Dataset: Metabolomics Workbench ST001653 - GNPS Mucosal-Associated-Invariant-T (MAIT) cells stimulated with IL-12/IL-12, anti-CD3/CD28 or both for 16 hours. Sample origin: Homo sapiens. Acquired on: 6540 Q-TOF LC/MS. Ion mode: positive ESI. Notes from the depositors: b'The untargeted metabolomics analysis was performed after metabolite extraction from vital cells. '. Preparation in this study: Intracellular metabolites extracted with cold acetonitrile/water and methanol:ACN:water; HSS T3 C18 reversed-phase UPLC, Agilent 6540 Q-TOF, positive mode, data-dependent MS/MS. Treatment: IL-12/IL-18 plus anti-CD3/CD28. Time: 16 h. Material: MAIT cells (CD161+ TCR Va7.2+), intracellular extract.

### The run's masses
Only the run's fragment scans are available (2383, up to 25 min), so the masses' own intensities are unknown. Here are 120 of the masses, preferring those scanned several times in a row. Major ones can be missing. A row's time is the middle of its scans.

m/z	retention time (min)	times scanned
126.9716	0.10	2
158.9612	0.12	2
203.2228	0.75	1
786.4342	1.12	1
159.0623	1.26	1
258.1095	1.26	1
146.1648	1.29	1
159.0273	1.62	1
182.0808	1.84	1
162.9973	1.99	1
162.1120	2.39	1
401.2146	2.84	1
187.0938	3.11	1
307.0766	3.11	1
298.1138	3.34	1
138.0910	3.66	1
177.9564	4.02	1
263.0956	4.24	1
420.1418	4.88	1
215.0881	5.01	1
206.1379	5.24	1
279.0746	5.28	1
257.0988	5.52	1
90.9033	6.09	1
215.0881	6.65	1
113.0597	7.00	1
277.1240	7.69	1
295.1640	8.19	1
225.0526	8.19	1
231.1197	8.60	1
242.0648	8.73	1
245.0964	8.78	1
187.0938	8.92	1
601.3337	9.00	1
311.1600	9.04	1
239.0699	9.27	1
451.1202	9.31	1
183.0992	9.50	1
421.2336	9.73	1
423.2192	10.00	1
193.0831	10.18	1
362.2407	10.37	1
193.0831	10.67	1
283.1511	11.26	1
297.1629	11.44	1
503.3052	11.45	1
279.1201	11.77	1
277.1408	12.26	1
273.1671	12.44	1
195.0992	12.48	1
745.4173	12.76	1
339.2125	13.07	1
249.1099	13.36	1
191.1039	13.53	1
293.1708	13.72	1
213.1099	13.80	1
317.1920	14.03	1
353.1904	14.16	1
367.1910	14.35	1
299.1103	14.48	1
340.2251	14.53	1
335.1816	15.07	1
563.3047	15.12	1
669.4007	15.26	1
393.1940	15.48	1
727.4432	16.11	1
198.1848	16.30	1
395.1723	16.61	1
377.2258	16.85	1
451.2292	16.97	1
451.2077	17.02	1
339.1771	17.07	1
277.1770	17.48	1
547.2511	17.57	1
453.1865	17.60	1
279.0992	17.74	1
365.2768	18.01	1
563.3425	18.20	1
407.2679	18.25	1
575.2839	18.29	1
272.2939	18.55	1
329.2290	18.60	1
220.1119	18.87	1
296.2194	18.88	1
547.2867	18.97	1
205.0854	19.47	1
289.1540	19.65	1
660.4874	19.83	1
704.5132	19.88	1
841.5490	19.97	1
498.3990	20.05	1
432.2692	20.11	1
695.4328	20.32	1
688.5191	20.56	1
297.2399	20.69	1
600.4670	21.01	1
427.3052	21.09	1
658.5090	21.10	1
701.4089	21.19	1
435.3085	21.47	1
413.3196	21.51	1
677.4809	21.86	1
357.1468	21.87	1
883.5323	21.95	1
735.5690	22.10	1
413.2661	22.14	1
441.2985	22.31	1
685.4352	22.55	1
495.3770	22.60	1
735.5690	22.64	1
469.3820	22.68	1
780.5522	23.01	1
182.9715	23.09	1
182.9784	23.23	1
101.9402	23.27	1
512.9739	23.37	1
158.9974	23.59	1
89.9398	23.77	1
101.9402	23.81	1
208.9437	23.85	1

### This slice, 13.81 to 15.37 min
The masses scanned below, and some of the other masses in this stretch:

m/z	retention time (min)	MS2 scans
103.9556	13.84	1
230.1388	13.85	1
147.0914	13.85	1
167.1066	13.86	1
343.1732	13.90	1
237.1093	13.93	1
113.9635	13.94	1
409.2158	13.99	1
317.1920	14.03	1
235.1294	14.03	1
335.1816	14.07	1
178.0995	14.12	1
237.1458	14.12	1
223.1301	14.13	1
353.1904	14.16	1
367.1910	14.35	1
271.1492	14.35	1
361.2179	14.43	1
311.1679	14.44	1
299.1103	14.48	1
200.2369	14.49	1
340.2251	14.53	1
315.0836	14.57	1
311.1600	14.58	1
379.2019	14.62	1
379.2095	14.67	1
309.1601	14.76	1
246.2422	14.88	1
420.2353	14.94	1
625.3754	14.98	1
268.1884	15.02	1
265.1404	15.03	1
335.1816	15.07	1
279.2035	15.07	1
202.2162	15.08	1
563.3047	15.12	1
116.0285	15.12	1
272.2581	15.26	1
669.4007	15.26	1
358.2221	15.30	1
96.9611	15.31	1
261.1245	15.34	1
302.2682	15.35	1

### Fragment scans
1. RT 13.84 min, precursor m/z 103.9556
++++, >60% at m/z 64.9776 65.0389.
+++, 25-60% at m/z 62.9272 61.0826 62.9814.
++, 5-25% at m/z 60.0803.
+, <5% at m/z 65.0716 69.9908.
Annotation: No confident match or formula.

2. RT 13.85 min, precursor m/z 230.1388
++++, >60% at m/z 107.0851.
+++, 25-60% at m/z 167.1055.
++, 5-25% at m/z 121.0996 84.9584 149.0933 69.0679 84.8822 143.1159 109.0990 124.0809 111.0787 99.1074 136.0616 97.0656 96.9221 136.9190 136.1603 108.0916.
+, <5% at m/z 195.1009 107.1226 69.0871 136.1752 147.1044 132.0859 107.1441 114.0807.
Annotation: Composition C11H20NO4+; not identified further.

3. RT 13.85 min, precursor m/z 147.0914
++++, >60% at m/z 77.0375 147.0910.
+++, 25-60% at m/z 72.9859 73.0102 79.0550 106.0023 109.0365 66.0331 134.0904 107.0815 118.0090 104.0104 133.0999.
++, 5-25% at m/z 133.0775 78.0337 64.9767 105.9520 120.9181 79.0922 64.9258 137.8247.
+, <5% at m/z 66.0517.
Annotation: Composition C9H11N2+; not identified further. This scan alone may not settle the call. Much of the strong signal is not assigned to this ion.

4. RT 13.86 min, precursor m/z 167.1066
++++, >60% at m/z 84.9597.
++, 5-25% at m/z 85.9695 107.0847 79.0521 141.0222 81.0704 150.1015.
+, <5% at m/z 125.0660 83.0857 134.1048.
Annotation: Tentative composition C10H15O2+. This scan alone may not settle the call. Much of the strong signal is not assigned to this ion.

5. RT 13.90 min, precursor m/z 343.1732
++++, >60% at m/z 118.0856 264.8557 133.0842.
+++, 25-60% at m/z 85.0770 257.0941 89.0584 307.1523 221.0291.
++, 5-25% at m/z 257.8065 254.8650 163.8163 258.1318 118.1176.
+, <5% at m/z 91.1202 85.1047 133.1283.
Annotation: Losses from the precursor: 2 H2O to 307.1523. Small ions: 118.0856 C5H12NO2+.

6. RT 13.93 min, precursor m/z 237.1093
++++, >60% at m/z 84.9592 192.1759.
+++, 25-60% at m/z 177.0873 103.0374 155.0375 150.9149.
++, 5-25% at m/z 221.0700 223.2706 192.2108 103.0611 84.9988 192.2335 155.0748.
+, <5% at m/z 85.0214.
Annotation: Tentative composition C11H18NaO4+. This scan alone may not settle the call. Much of the strong signal is not assigned to this ion.

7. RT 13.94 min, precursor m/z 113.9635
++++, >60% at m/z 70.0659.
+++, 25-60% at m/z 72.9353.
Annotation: Reads as inorganic or metal-containing ion. This scan alone may not settle the call. (p = 0.76)

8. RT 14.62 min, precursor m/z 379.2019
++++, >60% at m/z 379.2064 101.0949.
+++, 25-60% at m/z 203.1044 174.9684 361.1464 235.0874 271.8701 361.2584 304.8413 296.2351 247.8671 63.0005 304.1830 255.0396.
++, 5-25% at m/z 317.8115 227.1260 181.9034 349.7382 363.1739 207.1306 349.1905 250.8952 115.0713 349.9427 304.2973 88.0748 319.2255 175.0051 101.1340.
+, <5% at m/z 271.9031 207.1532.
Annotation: Losses from the precursor: CH2O to 349.1905. Small ions: 88.0748 C4H10NO+.

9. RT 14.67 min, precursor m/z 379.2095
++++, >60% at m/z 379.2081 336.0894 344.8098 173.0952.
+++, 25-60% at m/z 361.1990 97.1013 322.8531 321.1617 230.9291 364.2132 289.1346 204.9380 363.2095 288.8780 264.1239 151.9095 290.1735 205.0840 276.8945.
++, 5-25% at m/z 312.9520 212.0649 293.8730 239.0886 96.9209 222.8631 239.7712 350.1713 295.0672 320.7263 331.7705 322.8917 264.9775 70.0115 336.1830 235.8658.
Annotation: Losses from the precursor: H2O to 361.1990. Small ions: 97.1013 C7H13+.

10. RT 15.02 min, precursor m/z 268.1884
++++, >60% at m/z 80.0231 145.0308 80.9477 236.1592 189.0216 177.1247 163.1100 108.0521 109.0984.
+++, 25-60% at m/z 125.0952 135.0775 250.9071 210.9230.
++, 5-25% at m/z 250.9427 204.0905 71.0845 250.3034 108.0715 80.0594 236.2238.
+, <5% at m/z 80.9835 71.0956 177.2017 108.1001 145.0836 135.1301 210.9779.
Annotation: Losses from the precursor: C3H9NO2 to 177.1247. Small ions: 71.0845 C5H11+.

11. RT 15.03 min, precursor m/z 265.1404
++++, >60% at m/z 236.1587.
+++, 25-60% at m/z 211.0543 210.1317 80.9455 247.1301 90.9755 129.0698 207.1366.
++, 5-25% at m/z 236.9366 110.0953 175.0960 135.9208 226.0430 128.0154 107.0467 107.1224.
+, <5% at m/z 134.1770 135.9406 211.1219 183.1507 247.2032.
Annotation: Losses from the precursor: H2O to 247.1301.

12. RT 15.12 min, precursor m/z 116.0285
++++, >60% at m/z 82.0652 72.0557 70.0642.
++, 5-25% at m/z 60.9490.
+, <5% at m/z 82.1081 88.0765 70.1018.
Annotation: Not annotated.

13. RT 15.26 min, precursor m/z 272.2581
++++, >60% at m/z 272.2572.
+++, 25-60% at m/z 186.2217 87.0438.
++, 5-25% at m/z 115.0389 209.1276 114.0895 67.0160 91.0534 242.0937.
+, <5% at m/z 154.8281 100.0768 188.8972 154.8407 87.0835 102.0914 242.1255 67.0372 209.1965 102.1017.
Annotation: Composition C16H34NO2+; not identified further. (p = 0.98).
Fragment ions: 87.0438 = C4H7O2+; 91.0534 = C7H7+; 102.0914 = C5H12NO+; 186.2217 = C12H28N+; 272.2572 = C16H34NO2+ (precursor)

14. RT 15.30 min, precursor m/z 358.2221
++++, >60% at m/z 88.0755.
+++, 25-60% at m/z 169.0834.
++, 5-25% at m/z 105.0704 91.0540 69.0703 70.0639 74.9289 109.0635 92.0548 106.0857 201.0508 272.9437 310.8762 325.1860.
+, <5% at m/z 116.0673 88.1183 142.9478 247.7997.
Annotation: Small ions: 106.0857 C4H12NO2+, 105.0704 C8H9+, 91.0540 C7H7+, 88.0755 C4H10NO+, 69.0703 C5H9+.

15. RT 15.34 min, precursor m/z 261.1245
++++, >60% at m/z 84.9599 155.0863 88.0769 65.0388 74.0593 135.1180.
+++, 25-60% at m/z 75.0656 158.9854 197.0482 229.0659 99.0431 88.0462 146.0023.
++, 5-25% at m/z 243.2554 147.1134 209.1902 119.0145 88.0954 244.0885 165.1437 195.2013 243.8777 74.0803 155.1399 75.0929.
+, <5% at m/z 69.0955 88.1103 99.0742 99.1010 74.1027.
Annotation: Small ions: 74.0593 C3H8NO+, 65.0388 C5H5+.

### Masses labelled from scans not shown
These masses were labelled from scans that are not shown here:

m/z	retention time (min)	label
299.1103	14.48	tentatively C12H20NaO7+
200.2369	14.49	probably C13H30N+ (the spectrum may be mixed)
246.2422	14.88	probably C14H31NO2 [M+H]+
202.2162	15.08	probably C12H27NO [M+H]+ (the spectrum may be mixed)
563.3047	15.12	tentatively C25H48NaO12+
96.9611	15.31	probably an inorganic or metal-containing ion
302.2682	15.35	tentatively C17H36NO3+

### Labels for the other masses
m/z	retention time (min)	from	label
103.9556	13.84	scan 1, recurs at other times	no label (perhaps background, or a peak's tail)
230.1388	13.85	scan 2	probably C11H20NO4+
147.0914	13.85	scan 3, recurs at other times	probably C9H11N2+ (the spectrum may be mixed) (perhaps background, or a peak's tail)
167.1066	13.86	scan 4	tentatively C10H15O2+ (the spectrum may be mixed)
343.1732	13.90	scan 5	no label
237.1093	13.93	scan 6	tentatively C11H18NaO4+ (the spectrum may be mixed)
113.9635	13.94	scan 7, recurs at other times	probably an inorganic or metal-containing ion (perhaps background, or a peak's tail)
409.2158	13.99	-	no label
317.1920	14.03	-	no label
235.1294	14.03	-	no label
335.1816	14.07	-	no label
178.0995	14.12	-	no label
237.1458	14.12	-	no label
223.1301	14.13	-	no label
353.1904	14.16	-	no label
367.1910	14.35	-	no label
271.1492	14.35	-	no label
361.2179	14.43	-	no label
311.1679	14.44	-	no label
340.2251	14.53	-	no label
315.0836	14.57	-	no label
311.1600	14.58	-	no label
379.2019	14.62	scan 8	no label
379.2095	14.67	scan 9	no label
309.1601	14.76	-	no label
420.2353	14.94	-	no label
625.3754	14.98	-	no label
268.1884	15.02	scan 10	no label
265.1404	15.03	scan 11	no label
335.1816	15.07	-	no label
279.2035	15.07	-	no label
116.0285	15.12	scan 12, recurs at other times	no label (perhaps background, or a peak's tail)
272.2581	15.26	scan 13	C16H34NO2+
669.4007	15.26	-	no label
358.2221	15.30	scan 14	no label
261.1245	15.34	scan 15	no label